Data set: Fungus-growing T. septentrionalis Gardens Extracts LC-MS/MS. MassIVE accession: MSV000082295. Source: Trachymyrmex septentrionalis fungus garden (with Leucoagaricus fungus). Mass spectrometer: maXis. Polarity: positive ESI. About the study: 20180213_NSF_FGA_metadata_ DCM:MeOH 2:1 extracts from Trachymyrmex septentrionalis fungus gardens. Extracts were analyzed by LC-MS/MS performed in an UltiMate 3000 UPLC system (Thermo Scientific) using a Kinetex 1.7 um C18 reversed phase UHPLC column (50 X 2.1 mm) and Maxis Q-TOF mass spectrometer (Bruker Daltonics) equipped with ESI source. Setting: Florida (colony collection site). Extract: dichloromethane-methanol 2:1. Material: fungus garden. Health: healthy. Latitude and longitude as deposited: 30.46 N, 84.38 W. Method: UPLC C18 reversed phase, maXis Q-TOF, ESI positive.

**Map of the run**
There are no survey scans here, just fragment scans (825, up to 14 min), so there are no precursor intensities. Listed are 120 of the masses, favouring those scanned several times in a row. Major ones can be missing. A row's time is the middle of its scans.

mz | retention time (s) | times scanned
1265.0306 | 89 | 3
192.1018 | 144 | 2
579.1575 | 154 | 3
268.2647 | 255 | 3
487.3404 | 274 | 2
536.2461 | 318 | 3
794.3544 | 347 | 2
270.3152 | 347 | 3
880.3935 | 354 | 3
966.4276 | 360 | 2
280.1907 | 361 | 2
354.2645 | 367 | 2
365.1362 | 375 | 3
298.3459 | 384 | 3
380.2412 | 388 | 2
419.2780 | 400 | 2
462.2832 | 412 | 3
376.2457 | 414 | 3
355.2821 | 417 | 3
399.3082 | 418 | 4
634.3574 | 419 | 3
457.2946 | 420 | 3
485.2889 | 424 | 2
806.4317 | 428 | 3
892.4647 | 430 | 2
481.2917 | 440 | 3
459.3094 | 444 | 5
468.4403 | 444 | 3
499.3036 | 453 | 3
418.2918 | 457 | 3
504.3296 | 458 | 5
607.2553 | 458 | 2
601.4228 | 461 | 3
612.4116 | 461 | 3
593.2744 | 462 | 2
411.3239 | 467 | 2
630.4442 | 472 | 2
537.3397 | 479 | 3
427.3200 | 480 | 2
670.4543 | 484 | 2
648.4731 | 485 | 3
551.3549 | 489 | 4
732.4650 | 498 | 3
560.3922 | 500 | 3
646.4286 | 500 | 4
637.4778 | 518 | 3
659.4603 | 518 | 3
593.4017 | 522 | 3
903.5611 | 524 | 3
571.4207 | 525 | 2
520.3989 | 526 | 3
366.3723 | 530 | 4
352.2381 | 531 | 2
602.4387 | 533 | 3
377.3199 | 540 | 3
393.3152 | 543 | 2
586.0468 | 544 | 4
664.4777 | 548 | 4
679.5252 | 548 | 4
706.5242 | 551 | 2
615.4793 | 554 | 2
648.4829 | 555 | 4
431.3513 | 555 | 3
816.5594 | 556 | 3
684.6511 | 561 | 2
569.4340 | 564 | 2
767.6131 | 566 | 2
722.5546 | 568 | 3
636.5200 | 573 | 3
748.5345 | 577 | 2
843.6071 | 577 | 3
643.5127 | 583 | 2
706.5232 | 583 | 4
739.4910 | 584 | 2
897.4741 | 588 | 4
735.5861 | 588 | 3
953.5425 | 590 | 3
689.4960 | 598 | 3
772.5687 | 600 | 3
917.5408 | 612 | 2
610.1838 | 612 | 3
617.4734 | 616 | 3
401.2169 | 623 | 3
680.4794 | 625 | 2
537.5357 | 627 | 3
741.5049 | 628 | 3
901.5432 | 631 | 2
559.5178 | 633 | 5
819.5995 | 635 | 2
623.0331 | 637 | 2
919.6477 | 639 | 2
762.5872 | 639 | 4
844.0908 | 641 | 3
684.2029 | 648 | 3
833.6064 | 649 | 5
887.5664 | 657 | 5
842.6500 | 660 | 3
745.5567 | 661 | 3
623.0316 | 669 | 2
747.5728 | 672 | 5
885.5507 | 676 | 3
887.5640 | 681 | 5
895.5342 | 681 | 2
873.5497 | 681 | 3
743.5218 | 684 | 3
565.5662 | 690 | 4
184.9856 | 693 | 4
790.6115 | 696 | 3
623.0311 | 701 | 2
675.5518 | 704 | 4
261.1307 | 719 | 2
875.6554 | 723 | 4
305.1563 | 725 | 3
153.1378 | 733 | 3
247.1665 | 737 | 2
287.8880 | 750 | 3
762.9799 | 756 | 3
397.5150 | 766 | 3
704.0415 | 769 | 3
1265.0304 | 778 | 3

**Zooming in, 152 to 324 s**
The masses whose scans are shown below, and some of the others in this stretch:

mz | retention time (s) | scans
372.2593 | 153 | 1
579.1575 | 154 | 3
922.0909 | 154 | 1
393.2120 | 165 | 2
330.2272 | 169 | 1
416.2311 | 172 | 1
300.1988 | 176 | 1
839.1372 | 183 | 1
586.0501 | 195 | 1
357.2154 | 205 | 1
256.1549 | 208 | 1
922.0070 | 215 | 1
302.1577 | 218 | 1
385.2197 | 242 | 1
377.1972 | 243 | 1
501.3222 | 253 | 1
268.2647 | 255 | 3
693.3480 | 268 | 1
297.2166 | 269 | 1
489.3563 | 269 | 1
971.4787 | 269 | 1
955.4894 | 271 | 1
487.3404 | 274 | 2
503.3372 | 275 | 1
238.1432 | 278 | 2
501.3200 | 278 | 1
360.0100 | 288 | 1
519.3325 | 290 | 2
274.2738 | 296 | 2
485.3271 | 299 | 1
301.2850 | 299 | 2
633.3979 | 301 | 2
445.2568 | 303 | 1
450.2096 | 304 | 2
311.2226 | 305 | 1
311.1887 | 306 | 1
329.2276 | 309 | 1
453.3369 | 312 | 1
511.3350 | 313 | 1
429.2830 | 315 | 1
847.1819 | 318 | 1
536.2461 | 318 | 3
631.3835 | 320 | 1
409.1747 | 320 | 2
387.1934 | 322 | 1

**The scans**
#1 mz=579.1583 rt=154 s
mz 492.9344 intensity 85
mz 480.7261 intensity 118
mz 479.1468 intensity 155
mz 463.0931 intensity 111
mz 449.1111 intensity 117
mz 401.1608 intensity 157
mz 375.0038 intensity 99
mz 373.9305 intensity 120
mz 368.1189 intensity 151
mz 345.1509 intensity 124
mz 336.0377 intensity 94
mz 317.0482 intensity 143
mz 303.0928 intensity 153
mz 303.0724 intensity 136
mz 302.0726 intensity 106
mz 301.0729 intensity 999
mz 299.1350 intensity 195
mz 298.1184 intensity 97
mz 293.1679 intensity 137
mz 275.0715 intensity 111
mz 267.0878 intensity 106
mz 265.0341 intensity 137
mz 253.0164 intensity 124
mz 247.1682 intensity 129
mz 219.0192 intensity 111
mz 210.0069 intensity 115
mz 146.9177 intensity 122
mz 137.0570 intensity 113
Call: Best ion formula, uncertain: C36H30NaO2P2+. A better scan would help confirm this.

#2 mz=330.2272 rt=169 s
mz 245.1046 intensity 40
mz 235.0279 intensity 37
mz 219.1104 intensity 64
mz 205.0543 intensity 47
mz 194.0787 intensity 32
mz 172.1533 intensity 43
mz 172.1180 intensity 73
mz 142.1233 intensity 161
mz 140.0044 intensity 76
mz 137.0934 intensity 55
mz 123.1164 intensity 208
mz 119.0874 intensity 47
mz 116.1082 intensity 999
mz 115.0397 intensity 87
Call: Ion C17H32NO5+, likely [M+H]+ of C17H31NO5; structure open.
Peak formulas, by exact mass: 115.0397: C5H7O3+; 116.1082: C6H14NO+; 123.1164: C9H15+; 142.1233: C8H16NO+ (loss of C9H16O4)

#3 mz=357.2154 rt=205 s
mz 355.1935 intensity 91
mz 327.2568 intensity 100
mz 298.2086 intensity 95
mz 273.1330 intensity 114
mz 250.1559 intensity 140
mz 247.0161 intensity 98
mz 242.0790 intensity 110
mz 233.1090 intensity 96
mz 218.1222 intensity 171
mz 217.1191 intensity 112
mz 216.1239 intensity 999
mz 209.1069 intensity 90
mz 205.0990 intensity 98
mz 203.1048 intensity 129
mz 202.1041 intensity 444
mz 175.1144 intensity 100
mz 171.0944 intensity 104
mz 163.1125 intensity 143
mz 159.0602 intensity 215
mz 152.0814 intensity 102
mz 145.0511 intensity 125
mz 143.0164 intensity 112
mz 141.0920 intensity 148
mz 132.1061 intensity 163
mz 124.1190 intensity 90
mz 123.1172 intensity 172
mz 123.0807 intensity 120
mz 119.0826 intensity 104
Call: Fragments with one fitting formula: 141.0920 C8H13O2+, 123.1172 C9H15+. Formula: undetermined. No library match.

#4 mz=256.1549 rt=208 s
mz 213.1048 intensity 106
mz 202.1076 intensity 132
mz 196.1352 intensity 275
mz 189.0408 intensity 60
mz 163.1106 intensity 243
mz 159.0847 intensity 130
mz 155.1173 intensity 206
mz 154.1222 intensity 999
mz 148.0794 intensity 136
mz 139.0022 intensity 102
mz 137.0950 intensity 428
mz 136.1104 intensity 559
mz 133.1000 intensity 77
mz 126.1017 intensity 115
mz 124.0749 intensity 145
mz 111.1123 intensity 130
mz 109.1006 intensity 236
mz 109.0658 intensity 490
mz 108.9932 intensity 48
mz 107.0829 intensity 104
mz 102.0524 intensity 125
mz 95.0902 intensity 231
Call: Best ion formula, uncertain: C13H22NO4+.
Possible structures for C13H21NO4 [M+H]+ (probability): 0.11 methyl 4-acetyloxy-2-azaspiro[4.5]decane-4-carboxylate, COC(=O)C1(OC(C)=O)CNCC12CCCCC2; 0.04 methyl 2-acetamido-3-(2-oxocycloheptyl)propanoate, COC(=O)C(CC1CCCCCC1=O)NC(C)=O; 0.85 something else
Peak formulas, by exact mass: 109.0658: C7H9O+ (loss of C6H13NO3); 109.1006: C8H13+ (loss of C5H9NO4); 124.0749: C7H10NO+ (loss of C6H12O3); 137.0950: C9H13O+ (loss of C4H9NO3); 154.1222: C9H16NO+ (loss of C4H6O3); 163.1106: C11H15O+ (loss of C2H7NO3); 202.1076: C9H16NO4+ (loss of C4H6)

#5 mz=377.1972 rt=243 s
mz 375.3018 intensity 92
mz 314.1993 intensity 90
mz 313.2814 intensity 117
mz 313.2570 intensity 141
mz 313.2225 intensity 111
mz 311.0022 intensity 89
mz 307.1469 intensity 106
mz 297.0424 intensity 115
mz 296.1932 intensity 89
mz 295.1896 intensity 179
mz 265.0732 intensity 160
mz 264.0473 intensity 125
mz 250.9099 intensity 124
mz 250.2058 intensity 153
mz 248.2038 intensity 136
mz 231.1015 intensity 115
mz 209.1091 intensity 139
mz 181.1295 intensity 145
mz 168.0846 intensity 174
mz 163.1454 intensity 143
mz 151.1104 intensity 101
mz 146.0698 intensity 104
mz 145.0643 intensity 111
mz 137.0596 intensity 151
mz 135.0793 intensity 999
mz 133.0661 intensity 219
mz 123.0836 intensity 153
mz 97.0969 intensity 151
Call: Ion formula C21H29O6+; adduct and structure open. A better scan would help confirm this. Much of the strong signal is not assigned to this ion.

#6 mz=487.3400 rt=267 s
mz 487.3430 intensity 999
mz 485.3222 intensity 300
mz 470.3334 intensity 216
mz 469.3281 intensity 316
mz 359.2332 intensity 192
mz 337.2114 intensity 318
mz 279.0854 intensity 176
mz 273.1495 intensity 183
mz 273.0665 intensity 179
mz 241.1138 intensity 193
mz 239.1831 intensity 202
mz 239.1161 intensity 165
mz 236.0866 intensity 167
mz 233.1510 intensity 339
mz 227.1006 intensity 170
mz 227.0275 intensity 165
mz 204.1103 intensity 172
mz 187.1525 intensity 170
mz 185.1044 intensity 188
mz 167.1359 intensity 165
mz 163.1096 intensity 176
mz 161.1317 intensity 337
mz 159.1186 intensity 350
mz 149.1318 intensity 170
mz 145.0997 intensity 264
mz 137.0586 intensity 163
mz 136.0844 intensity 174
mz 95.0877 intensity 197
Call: Best ion formula, uncertain: C30H47O5+. A better scan would help confirm this. Much of the strong signal is not assigned to this ion.

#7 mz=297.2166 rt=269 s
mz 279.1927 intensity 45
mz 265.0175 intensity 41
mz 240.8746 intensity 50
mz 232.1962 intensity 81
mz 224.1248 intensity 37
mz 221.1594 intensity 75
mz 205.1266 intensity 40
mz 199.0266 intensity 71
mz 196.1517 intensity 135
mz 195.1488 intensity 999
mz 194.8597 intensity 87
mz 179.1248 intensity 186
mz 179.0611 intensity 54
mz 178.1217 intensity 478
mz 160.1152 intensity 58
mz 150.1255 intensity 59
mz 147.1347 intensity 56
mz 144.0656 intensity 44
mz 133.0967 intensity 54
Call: Fragments with one fitting formula: 133.0967 C5H13N2O2+. Tentative formulas, best first: C16H29N2O3+, score 0.26. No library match.

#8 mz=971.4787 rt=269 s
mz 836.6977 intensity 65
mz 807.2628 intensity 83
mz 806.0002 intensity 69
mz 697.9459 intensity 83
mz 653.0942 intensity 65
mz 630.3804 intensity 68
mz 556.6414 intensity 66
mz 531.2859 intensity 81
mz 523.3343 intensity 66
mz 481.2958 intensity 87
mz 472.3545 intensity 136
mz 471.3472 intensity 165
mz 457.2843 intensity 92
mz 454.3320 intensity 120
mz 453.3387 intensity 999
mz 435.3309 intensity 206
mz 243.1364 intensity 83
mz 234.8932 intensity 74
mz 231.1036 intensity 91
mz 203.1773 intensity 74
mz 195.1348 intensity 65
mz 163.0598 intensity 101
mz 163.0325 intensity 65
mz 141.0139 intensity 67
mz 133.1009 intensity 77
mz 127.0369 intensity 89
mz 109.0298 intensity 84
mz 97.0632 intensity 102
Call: Best ion formula, uncertain: C48H75O20+.
Peak formulas, by exact mass: 133.1009: C10H13+; 163.0598: C6H11O5+; 231.1036: C14H15O3+; 243.1364: C16H19O2+; 435.3309: C23H47O7+; 453.3387: C30H45O3+; 454.3320: C26H46O6+•; 471.3472: C30H47O4+; 472.3545: C30H48O4+•; 481.2958: C30H41O5+

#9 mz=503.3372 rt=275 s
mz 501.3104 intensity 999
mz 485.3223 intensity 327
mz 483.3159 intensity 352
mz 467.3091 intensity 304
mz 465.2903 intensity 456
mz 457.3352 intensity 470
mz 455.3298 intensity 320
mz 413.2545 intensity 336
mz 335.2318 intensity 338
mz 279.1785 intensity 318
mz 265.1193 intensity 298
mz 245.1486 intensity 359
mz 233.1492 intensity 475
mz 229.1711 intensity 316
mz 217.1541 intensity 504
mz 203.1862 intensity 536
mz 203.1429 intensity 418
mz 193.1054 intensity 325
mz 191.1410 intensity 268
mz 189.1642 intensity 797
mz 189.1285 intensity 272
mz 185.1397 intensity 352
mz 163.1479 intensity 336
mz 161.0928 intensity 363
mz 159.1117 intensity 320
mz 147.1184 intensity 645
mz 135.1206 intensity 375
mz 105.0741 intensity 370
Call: Neutral losses: CH2O2 to 457.3352. Fragments with one fitting formula: 163.1479 C12H19+. Formula: undetermined. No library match.

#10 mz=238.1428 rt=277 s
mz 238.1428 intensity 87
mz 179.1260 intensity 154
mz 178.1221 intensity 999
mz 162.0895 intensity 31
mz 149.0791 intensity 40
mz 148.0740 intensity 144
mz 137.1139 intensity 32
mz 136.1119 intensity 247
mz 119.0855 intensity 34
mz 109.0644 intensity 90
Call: Ion C13H20NO3+, likely [M+H]+ of C13H19NO3; structure open.
Peak formulas, by exact mass: 109.0644: C7H9O+ (loss of C6H11NO2); 136.1119: C9H14N+ (loss of C4H6O3); 178.1221: C11H16NO+ (loss of C2H4O2); 238.1428: C13H20NO3+ precursor

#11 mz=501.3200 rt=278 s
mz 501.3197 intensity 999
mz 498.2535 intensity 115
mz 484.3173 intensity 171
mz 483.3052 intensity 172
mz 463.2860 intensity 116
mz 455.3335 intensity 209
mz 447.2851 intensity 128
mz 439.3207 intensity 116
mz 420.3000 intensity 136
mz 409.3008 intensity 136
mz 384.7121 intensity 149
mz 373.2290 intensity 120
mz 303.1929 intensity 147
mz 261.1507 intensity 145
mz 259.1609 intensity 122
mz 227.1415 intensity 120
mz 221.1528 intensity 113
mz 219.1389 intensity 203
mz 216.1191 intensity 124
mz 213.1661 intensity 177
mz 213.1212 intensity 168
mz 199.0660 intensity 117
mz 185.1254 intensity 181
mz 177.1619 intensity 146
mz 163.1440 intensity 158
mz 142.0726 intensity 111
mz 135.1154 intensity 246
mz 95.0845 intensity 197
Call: Best ion formula, uncertain: C30H45O6+. A better scan would help confirm this.

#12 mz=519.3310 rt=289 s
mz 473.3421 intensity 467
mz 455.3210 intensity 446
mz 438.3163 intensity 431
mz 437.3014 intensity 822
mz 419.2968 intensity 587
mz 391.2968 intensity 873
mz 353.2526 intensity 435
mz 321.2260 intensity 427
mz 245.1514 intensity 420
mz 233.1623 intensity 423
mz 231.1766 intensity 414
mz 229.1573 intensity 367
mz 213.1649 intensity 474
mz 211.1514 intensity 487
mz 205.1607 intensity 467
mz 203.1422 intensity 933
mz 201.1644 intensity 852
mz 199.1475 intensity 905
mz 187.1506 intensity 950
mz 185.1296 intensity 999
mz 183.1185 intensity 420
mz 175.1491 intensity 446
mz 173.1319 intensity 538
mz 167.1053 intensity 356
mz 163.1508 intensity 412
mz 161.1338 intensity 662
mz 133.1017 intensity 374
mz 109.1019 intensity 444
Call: Best ion formula, uncertain: C30H47O7+.

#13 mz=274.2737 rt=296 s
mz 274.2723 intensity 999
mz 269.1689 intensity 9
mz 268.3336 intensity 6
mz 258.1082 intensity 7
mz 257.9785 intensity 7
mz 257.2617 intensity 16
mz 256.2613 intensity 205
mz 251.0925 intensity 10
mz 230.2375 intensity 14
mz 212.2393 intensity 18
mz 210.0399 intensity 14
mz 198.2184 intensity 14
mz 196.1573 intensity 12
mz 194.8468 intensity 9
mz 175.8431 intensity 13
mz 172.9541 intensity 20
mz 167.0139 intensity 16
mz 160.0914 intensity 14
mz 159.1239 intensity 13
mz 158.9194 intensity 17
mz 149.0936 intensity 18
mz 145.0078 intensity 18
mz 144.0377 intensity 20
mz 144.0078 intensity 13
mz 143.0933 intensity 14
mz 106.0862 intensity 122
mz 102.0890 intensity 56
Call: Ion formula C16H36NO2+; adduct and structure open. A better scan would help confirm this.

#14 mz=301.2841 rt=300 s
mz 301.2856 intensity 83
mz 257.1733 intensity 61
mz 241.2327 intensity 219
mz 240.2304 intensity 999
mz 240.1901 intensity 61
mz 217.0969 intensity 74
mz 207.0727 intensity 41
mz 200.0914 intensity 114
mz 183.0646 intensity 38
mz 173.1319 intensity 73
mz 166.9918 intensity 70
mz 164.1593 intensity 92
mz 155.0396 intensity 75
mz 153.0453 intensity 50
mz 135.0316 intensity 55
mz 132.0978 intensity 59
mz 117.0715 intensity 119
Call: Ion formula C17H37N2O2+; adduct and structure open. A better scan would help confirm this.

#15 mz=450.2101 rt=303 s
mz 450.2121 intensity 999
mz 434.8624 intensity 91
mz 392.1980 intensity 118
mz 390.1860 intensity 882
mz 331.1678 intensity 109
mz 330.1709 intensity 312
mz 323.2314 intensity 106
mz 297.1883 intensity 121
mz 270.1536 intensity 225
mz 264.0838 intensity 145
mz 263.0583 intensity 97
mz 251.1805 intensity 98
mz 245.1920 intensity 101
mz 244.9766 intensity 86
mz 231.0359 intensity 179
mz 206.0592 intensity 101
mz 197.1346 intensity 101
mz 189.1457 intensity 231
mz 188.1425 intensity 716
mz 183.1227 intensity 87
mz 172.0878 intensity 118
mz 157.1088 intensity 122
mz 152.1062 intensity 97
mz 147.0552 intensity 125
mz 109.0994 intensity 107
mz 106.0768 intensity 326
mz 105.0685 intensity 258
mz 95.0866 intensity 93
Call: Fragments with one fitting formula: 95.0866 C7H11+. Formula: undetermined. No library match.

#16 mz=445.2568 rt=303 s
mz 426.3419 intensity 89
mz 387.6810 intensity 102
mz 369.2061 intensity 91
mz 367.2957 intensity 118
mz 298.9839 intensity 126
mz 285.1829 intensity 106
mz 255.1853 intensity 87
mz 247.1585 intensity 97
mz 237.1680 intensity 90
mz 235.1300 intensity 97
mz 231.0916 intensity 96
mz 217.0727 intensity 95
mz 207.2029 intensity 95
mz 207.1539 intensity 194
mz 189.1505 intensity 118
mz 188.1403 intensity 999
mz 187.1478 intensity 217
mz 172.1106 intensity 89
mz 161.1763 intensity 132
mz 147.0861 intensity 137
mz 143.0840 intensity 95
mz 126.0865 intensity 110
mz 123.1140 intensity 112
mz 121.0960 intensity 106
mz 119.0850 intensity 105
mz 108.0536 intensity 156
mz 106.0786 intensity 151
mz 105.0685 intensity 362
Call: Fragments with one fitting formula: 161.1763 C7H21N4+, 121.0960 C4H13N2O2+. Formula: undetermined. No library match.

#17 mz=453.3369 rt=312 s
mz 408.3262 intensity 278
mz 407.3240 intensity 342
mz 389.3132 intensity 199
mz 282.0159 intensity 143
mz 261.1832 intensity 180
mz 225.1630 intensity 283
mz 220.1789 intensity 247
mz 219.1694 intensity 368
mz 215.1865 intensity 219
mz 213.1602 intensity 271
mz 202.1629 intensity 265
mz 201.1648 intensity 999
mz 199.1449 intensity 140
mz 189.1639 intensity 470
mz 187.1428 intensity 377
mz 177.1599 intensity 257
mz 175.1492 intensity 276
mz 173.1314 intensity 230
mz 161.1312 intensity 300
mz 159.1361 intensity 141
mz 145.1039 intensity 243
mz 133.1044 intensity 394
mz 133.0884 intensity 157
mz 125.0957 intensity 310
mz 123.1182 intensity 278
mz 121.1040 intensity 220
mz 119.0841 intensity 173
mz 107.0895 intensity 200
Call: Ion formula C30H45O3+; adduct and structure open. Much of the strong signal is not assigned to this ion.

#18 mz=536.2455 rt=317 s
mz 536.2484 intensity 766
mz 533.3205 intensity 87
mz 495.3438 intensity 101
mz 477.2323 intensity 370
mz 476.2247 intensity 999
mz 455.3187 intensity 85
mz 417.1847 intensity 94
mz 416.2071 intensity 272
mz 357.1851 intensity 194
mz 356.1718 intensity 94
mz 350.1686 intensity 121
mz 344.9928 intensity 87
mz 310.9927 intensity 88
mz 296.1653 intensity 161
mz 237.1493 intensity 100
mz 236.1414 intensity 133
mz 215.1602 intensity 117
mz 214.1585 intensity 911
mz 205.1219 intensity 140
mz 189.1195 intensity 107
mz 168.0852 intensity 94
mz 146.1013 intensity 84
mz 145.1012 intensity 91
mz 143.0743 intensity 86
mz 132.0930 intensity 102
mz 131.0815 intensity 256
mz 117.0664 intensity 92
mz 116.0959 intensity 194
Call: Neutral losses: C2H4O2 to 476.2247. Fragments with one fitting formula: 145.1012 C11H13+. Formula: undetermined. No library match.

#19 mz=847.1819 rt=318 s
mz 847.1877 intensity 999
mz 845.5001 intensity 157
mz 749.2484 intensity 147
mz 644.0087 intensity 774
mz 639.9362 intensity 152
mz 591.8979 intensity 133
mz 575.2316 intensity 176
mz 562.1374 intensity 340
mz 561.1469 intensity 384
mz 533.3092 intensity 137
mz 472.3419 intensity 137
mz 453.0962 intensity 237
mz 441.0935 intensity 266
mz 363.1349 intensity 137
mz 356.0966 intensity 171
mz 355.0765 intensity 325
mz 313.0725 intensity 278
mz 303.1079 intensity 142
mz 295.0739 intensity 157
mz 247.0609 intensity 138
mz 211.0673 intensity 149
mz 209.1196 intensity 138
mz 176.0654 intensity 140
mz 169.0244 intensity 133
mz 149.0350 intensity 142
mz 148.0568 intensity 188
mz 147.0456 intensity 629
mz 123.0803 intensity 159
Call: Ion formula C43H36NaO17+; adduct and structure open. A better scan would help confirm this.

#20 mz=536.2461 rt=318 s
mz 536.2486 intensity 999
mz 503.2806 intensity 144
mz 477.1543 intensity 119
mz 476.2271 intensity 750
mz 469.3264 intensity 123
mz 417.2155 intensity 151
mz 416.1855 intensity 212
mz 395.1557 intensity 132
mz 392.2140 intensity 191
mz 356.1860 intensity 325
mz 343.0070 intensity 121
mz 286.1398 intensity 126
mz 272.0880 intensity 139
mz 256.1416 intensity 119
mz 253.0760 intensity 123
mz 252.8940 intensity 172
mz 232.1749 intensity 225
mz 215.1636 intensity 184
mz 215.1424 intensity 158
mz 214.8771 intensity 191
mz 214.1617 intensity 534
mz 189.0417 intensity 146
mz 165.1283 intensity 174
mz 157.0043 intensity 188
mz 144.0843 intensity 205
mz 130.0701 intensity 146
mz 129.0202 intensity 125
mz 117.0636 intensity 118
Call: Neutral losses: C2H4O2 to 476.2271, C6H12O6 to 356.1860. Fragments with one fitting formula: 165.1283 C11H17O+. Formula: undetermined. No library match.

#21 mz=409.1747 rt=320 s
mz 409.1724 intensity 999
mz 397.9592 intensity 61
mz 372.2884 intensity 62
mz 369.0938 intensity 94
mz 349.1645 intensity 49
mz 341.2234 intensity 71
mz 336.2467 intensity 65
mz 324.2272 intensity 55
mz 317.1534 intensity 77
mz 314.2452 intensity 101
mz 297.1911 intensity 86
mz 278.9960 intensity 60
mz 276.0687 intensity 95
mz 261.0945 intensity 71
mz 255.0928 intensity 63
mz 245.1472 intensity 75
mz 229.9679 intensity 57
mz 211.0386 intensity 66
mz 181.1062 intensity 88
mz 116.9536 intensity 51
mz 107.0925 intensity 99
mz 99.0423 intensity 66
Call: Best ion formula, uncertain: C21H26N2NaO5+. Another ion of the same compound would help confirm this.

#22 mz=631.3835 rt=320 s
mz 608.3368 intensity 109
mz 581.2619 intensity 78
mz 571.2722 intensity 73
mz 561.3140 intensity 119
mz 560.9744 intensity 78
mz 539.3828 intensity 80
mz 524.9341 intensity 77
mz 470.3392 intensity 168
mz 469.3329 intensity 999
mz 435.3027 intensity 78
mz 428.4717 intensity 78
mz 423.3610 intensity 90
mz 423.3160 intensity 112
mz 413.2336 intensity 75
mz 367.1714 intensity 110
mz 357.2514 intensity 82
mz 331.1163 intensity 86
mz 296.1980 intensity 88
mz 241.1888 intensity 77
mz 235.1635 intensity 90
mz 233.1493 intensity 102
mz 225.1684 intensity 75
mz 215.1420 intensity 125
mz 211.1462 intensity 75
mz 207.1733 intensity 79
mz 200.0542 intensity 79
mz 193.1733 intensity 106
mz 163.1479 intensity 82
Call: Neutral losses: C6H10O5 to 469.3329. Fragments with one fitting formula: 163.1479 C12H19+. Formula: undetermined. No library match.

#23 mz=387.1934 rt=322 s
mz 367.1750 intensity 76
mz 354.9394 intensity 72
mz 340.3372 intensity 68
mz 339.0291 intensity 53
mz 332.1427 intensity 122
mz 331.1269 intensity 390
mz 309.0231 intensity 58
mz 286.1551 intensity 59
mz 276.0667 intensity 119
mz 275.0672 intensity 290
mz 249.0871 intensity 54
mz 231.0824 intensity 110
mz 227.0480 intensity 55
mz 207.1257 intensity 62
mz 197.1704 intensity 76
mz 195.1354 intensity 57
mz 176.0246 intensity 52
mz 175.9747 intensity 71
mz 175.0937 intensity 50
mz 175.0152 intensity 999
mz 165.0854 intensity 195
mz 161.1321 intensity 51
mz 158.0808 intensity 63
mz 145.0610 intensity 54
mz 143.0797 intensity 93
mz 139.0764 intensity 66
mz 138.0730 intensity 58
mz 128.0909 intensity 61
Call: Best ion formula, uncertain: C21H27N2O5+. A better scan would help confirm this.
Possible structures for C21H26N2O5 [M+H]+ (probability): 0.27 C#CCCCCC(=O)NC(=O)CC(NC(=O)CCc1ccc(C)cc1)C(=O)O; 0.73 something else
Peak formulas, by exact mass: 139.0764: C8H11O2+; 145.0610: C5H9N2O3+; 158.0808: C7H12NO3+; 161.1321: C12H17+; 195.1354: C7H19N2O4+ (loss of C14H8O); 249.0871: C12H13N2O4+ (loss of C9H14O); 275.0672: C13H11N2O5+ (loss of C8H16); 331.1269: C17H19N2O5+ (loss of C4H8)

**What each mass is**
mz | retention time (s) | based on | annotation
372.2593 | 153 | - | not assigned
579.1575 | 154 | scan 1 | tentatively C36H30NaO2P2+
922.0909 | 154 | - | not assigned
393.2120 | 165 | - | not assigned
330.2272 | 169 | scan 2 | probably C17H31NO5 [M+H]+
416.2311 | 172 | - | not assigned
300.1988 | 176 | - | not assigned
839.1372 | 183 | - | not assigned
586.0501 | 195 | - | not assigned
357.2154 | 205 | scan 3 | not assigned
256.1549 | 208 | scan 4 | tentatively C13H22NO4+
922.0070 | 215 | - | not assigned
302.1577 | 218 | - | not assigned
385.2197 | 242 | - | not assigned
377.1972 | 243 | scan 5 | probably C21H29O6+ (the spectrum may be mixed)
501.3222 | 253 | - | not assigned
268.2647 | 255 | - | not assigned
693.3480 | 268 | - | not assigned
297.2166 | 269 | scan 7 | not assigned
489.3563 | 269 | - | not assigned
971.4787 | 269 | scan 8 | tentatively C48H75O20+
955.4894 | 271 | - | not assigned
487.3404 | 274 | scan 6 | tentatively C30H47O5+ (the spectrum may be mixed)
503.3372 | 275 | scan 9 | not assigned
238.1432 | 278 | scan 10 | probably C13H19NO3 [M+H]+
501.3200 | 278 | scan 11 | tentatively C30H45O6+
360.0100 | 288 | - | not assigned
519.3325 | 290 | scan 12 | tentatively C30H47O7+
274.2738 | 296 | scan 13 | probably C16H36NO2+
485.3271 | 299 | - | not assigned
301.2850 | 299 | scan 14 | probably C17H37N2O2+
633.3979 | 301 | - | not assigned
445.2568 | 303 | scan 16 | not assigned
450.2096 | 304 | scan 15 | not assigned
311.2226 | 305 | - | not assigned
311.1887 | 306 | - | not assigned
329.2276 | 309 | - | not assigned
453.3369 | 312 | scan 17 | probably C30H45O3+ (the spectrum may be mixed)
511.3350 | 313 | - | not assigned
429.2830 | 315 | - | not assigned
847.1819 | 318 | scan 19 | probably C43H36NaO17+
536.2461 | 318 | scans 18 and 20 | not assigned
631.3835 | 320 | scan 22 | not assigned
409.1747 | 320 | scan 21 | tentatively C21H26N2NaO5+
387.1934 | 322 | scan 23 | tentatively C21H27N2O5+